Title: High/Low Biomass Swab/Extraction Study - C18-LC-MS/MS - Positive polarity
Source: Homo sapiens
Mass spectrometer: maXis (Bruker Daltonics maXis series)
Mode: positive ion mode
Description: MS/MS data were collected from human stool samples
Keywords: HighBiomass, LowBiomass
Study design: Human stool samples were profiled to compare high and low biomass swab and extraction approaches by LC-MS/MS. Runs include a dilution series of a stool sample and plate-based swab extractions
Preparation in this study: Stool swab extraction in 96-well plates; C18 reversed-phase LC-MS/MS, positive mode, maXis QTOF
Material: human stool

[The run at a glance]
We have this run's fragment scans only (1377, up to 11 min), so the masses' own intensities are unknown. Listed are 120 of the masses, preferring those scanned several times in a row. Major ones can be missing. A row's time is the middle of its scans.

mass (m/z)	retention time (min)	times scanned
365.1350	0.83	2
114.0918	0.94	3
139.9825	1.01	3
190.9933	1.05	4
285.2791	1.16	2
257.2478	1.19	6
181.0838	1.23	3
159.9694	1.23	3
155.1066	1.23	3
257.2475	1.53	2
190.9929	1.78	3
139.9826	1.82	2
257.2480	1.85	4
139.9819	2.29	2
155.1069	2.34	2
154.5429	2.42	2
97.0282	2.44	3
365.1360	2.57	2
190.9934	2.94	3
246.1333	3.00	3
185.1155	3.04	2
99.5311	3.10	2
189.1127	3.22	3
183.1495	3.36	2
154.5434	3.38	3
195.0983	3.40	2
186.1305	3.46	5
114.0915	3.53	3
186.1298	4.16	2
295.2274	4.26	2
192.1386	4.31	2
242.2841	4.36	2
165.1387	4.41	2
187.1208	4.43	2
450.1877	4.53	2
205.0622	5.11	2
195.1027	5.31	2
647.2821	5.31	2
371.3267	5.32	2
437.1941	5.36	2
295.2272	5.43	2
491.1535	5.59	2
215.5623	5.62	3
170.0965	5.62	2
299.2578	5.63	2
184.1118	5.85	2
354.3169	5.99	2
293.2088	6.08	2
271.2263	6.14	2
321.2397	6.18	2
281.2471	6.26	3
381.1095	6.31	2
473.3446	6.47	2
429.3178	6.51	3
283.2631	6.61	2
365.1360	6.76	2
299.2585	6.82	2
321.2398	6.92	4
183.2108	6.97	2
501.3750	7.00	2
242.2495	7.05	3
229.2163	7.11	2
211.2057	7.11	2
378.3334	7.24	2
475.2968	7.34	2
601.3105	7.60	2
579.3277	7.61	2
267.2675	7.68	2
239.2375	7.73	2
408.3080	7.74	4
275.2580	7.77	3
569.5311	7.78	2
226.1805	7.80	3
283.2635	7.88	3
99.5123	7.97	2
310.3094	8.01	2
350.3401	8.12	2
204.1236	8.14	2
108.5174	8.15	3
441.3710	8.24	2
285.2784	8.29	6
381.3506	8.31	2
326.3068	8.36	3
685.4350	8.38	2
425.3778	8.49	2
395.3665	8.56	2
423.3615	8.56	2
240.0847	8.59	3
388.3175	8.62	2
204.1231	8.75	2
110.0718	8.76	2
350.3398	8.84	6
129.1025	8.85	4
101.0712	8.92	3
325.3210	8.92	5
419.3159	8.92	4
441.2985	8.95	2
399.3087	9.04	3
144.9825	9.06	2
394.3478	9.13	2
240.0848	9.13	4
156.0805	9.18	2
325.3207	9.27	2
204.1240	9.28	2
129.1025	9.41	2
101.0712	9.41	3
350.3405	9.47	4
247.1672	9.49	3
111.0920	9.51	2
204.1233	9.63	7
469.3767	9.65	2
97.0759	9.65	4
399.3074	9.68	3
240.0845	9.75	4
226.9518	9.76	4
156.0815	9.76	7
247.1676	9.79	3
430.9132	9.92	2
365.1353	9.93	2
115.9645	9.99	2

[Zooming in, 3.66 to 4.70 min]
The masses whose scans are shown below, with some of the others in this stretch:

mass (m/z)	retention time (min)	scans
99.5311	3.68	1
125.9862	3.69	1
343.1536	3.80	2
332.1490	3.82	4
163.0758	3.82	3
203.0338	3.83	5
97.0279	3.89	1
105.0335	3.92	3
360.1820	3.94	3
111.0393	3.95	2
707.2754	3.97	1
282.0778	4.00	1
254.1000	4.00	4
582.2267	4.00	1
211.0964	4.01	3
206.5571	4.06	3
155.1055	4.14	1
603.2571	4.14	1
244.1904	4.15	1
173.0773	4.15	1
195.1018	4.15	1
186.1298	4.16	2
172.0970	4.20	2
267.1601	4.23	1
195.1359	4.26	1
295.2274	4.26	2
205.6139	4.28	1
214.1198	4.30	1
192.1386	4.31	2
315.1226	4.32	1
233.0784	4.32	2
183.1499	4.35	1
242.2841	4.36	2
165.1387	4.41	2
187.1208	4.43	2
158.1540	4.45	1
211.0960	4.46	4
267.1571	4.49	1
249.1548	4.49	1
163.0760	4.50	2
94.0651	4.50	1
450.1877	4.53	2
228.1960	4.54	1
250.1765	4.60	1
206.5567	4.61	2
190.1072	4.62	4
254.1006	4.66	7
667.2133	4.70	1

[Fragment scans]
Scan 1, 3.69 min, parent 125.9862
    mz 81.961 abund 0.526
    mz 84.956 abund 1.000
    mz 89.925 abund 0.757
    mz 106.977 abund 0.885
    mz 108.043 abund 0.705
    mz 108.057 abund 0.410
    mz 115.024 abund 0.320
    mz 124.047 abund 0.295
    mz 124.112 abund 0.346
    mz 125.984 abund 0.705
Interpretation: Reads as calcium adduct ion (CaC3H4NO2+). This scan alone may not settle the call.

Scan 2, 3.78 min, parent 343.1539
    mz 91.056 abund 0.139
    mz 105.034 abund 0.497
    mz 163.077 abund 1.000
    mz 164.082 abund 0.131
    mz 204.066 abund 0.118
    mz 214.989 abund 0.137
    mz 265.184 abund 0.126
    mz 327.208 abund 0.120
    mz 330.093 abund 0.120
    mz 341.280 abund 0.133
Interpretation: Likely Di(propylene glycol) dibenzoate, CC(COCC(C)OC(=O)c1ccccc1)OC(=O)c1ccccc1 or a close isomer (C20H22O5, [M+H]+). Likely class: Benzene and substituted derivatives.
Ranked candidates for C20H22O5 [M+H]+: Di(propylene glycol) dibenzoate, CC(COCC(C)OC(=O)c1ccccc1)OC(=O)c1ccccc1 0.43; 3-(3-benzoyloxypropoxy)propyl benzoate, O=C(OCCCOCCCOC(=O)c1ccccc1)c1ccccc1 0.08; 2-(2-benzoyloxypropoxy)propyl benzoate, CC(COC(=O)c1ccccc1)OCC(C)OC(=O)c1ccccc1 0.06; something else 0.43
Peak assignments: 163.077: C10H11O2+; 105.034: C7H5O+

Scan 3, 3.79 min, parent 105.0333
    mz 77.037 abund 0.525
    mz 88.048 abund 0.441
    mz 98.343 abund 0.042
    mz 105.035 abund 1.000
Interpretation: Ion formula probably C7H5O+. This scan alone may not settle the call.

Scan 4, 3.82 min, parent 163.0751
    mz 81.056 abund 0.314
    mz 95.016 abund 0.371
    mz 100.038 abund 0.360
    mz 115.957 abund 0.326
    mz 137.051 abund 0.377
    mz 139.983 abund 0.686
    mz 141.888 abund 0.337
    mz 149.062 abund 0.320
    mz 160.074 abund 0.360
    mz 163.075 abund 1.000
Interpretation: Ion formula probably C10H11O2+. This scan alone may not settle the call. Much of the strong signal is not assigned to this ion.

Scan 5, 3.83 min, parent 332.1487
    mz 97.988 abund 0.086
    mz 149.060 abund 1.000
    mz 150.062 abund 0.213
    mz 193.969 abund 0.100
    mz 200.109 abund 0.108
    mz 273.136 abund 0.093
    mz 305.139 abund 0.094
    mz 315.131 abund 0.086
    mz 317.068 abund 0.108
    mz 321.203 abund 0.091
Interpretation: Ion formula probably C18H22NO5+. This scan alone may not settle the call.
Ranked candidates for C18H18O5 [M+NH4]+: Diethylene glycol dibenzoate, O=C(OCCOCCOC(=O)c1ccccc1)c1ccccc1 0.24; something else 0.76
Peak assignments: 305.139: C17H21O5+ loss of HCN; 200.109: C13H14NO+; 149.060: C9H9O2+; 97.988: C3NO3+

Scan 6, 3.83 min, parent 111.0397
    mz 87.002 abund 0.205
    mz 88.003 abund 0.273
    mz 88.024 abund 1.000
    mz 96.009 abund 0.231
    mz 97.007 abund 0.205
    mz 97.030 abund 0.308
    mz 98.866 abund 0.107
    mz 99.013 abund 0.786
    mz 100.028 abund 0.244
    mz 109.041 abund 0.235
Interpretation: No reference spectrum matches. No confident formula.

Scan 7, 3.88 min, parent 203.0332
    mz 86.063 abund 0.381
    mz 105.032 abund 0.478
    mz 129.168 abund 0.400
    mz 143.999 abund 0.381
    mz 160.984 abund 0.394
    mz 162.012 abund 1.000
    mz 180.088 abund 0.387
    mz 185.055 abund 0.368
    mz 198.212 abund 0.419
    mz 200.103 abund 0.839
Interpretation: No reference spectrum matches. No confident formula.

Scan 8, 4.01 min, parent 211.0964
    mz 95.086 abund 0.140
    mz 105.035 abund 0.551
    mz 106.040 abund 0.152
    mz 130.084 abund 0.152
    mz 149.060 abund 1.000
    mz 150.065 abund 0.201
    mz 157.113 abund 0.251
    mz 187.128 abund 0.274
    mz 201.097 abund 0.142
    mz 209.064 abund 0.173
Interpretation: Ion formula probably C11H15O4+. Much of the strong signal is not assigned to this ion.

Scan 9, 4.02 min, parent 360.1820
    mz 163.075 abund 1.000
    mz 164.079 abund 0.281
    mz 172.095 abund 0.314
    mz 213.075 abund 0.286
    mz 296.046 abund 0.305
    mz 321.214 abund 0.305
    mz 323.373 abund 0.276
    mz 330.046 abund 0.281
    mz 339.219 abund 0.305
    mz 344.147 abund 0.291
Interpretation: Ion formula probably C20H26NO5+. This scan alone may not settle the call. Much of the strong signal is not assigned to this ion.

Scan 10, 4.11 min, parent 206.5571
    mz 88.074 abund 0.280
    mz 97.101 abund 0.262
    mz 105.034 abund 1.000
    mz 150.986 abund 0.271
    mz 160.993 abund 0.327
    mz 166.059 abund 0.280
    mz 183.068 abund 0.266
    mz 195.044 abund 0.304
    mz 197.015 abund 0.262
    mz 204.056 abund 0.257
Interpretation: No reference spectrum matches. No confident formula.

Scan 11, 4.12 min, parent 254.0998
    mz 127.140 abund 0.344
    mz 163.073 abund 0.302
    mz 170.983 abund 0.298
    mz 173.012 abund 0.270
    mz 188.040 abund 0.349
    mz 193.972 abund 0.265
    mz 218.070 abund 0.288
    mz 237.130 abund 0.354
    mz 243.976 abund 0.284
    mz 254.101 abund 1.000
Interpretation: Ion formula probably C10H17NNaO5+. This scan alone may not settle the call. Much of the strong signal is not assigned to this ion.

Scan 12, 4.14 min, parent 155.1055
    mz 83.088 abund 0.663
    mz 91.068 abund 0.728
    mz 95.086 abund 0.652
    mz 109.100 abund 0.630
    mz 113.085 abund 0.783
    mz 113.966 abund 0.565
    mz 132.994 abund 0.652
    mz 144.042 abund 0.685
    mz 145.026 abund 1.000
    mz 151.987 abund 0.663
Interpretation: Ion formula probably C9H15O2+. This scan alone may not settle the call. Much of the strong signal is not assigned to this ion.

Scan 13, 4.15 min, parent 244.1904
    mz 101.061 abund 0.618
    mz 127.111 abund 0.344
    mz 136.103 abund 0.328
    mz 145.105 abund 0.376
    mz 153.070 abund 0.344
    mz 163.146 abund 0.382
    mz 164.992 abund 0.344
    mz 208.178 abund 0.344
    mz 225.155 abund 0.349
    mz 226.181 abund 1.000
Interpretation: Ion formula probably C13H26NO3+. Much of the strong signal is not assigned to this ion.

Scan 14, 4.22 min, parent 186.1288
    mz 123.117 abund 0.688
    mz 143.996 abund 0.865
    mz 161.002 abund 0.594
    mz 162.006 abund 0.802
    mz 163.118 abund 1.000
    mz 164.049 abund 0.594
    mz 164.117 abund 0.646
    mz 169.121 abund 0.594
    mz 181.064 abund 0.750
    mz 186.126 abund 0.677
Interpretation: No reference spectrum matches. No confident formula.

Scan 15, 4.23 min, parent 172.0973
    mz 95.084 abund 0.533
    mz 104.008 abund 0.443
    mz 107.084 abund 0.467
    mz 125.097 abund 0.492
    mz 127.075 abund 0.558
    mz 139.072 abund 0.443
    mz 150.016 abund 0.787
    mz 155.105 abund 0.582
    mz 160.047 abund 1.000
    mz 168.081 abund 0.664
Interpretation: Ion formula probably C8H14NO3+. Possibly formed in the source. Much of the strong signal is not assigned to this ion.

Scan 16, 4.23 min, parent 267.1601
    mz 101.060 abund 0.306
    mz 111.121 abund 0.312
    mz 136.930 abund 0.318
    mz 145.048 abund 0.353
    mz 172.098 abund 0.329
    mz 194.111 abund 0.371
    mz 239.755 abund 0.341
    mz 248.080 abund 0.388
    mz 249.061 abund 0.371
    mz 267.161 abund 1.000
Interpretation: Ion formula probably C15H23O4+. Much of the strong signal is not assigned to this ion.

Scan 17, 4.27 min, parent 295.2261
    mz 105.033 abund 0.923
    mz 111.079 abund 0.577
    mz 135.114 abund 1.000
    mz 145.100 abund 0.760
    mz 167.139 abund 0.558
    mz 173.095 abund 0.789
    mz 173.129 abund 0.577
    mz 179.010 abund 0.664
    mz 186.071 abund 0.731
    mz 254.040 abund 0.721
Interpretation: The ion is C18H31O3+. This scan alone may not settle the call. Much of the strong signal is not assigned to this ion.

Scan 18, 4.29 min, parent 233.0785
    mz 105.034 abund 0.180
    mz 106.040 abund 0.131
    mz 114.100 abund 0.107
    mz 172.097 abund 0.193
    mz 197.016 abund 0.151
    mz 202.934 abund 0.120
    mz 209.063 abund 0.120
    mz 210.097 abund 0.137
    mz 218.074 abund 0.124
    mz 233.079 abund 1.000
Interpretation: Ion formula probably C11H14NaO4+. Another ion of the same compound would help confirm this.

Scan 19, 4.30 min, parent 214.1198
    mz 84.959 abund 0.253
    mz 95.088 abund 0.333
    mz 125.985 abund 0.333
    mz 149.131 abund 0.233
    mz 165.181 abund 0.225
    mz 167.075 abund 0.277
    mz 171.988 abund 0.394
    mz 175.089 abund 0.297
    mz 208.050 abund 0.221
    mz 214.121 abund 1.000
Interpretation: The ion is C12H17NNaO+. Another ion of the same compound would help confirm this. Much of the strong signal is not assigned to this ion.

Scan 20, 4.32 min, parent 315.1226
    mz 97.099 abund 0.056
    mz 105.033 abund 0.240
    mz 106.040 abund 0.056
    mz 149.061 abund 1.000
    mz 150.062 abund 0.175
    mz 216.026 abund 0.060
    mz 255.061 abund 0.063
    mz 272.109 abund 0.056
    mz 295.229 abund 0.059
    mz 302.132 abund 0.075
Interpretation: Tentatively Diethylene glycol dibenzoate, O=C(OCCOCCOC(=O)c1ccccc1)c1ccccc1 or a related isomer (C18H18O5, [M+H]+).
Ranked candidates for C18H18O5 [M+H]+: Diethylene glycol dibenzoate, O=C(OCCOCCOC(=O)c1ccccc1)c1ccccc1 0.43; something else 0.57
Peak assignments: 149.061: C9H9O2+; 105.033: C7H5O+

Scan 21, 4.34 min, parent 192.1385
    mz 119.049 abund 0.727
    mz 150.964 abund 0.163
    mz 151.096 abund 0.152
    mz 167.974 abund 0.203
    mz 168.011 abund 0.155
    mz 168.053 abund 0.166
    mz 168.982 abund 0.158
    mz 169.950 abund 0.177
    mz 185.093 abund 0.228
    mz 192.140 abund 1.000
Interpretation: Ion formula probably C12H18NO+. Much of the strong signal is not assigned to this ion.

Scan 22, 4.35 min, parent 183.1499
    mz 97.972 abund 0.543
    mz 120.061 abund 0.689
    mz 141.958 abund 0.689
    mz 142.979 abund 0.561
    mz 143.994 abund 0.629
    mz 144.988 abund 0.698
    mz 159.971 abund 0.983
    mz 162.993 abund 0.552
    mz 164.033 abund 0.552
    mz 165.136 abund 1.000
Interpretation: Ion formula probably C10H19N2O+. Another ion of the same compound would help confirm this. Much of the strong signal is not assigned to this ion.

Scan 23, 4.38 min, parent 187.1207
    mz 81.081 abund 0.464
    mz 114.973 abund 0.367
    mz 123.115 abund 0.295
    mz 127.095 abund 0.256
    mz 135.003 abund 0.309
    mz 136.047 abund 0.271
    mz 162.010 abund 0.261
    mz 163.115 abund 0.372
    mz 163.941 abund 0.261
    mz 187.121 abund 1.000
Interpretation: Ion formula probably C10H16N2Na+. Another ion of the same compound would help confirm this. Much of the strong signal is not assigned to this ion.

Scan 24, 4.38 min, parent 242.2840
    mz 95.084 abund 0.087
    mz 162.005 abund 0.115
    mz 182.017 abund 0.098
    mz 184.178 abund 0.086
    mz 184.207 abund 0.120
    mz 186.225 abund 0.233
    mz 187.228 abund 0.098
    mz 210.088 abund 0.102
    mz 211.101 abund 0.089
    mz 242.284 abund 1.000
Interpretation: Ion formula probably C16H36N+.

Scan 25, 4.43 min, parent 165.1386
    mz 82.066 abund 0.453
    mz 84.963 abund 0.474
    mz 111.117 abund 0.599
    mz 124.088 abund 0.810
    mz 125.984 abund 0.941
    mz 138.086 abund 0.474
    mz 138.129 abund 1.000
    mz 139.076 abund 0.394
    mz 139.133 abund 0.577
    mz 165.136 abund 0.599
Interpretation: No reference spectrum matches. No confident formula. Small ions: 138.129 C9H16N+, 111.117 C8H15+, 82.066 C5H8N+.

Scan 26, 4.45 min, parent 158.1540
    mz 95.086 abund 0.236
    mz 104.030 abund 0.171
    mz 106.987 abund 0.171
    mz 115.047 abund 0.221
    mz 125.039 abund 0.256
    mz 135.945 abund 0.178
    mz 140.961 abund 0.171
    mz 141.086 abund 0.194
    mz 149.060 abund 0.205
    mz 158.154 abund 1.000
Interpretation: Ion formula probably C9H20NO+. This scan alone may not settle the call. Much of the strong signal is not assigned to this ion.

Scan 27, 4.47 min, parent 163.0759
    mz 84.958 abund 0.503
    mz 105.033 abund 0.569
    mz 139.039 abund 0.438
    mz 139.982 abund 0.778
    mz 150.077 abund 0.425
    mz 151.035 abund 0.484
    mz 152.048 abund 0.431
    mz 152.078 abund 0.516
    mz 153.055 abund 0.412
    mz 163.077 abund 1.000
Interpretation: Ion formula probably C10H11O2+. This scan alone may not settle the call. Much of the strong signal is not assigned to this ion.

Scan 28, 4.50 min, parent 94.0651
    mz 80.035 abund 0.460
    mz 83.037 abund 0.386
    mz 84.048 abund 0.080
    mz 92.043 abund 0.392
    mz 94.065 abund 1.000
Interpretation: Ion formula probably C6H8N+. Much of the strong signal is not assigned to this ion.

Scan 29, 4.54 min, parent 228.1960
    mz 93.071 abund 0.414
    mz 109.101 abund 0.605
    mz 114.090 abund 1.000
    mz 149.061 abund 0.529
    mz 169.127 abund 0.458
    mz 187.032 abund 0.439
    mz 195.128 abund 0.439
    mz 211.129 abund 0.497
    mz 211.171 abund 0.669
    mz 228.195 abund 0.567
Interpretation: The ion is C13H26NO2+. Much of the strong signal is not assigned to this ion.

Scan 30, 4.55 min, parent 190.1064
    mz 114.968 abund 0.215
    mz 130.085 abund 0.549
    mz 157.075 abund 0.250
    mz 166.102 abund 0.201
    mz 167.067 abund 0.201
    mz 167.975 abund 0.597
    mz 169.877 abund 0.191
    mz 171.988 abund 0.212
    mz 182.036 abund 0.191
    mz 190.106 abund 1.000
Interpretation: Ion formula probably C8H16NO4+. This scan alone may not settle the call. Much of the strong signal is not assigned to this ion.

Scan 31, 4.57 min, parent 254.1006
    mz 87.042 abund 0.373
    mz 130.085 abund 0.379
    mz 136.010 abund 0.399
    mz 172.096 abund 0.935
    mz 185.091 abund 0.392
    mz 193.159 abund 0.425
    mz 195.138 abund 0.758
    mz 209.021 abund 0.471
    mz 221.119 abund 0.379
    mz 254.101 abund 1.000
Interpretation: Ion formula probably C10H17NNaO5+. Much of the strong signal is not assigned to this ion.

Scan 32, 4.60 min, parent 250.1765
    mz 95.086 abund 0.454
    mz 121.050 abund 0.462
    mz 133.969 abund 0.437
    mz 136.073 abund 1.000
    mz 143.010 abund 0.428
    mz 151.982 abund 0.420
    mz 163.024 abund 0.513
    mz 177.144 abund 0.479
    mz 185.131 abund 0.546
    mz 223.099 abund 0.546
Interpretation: Ion formula probably C13H25NNaO2+. Another ion of the same compound would help confirm this. Much of the strong signal is not assigned to this ion.

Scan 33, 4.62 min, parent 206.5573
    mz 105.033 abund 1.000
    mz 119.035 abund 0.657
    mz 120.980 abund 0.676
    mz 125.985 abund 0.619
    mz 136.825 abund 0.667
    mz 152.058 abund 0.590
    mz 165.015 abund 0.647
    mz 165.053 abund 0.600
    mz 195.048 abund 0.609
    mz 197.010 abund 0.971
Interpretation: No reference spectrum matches. No confident formula.

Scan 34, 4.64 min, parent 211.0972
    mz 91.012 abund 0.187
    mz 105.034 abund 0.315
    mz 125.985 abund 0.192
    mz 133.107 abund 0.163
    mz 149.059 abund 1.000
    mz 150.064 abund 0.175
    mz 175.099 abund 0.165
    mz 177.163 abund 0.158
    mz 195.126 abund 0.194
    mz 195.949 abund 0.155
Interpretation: Likely formula C11H14O4 ([M+H]+, ion C11H15O4+). Much of the strong signal is not assigned to this ion.

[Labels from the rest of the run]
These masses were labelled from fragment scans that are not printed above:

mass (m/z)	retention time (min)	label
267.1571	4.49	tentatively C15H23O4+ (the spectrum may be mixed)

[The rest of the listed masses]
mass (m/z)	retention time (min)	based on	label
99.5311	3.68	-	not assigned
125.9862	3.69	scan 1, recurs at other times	probably a calcium adduct ion (perhaps background, or a peak's tail)
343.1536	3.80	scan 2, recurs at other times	likely Di(propylene glycol) dibenzoate or an isomer, C20H22O5 [M+H]+, usually a lab contaminant (perhaps background, or a peak's tail)
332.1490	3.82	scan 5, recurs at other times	tentatively C18H22NO5+ (perhaps background, or a peak's tail)
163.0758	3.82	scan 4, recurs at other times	tentatively C10H11O2+ (the spectrum may be mixed) (perhaps background, or a peak's tail)
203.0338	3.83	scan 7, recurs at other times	not assigned (perhaps background, or a peak's tail)
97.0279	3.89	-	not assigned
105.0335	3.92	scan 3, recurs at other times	tentatively C7H5O+ (perhaps background, or a peak's tail)
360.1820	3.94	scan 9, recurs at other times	tentatively C20H26NO5+ (the spectrum may be mixed) (perhaps background, or a peak's tail)
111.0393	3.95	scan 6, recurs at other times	not assigned (perhaps background, or a peak's tail)
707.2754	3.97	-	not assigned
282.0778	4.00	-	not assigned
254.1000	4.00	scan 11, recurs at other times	tentatively C10H17NNaO5+ (the spectrum may be mixed) (perhaps background, or a peak's tail)
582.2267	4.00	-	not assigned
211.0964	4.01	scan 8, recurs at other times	tentatively C11H15O4+ (the spectrum may be mixed) (perhaps background, or a peak's tail)
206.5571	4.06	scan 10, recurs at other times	not assigned (perhaps background, or a peak's tail)
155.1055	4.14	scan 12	tentatively C9H15O2+ (the spectrum may be mixed)
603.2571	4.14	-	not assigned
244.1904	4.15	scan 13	tentatively C13H26NO3+ (the spectrum may be mixed)
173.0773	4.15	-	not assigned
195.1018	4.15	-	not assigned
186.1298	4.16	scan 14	not assigned
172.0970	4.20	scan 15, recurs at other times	tentatively C8H14NO3+ (the spectrum may be mixed) (perhaps background, or a peak's tail)
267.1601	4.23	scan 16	tentatively C15H23O4+ (the spectrum may be mixed)
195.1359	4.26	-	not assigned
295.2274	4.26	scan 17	probably C18H31O3+ (the spectrum may be mixed)
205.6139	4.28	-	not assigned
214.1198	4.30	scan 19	probably C12H17NNaO+ (the spectrum may be mixed)
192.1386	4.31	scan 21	tentatively C12H18NO+ (the spectrum may be mixed)
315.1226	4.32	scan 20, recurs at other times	tentatively Diethylene glycol dibenzoate or an isomer, C18H18O5 [M+H]+, usually a lab contaminant (perhaps background, or a peak's tail)
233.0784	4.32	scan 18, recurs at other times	tentatively C11H14NaO4+ (perhaps background, or a peak's tail)
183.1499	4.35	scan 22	tentatively C10H19N2O+ (the spectrum may be mixed)
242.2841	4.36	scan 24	tentatively C16H36N+
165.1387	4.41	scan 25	not assigned
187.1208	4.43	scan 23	tentatively C10H16N2Na+ (the spectrum may be mixed)
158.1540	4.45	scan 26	tentatively C9H20NO+ (the spectrum may be mixed)
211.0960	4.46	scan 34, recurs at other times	probably C11H14O4 [M+H]+ (the spectrum may be mixed) (perhaps background, or a peak's tail)
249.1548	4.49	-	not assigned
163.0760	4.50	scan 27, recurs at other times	tentatively C10H11O2+ (the spectrum may be mixed) (perhaps background, or a peak's tail)
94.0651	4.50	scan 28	tentatively C6H8N+ (the spectrum may be mixed)
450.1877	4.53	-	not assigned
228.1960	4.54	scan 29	probably C13H26NO2+ (the spectrum may be mixed)
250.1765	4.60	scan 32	tentatively C13H25NNaO2+ (the spectrum may be mixed)
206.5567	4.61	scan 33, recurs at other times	not assigned (perhaps background, or a peak's tail)
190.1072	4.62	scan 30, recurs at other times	tentatively C8H16NO4+ (the spectrum may be mixed) (perhaps background, or a peak's tail)
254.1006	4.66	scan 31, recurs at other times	tentatively C10H17NNaO5+ (the spectrum may be mixed) (perhaps background, or a peak's tail)
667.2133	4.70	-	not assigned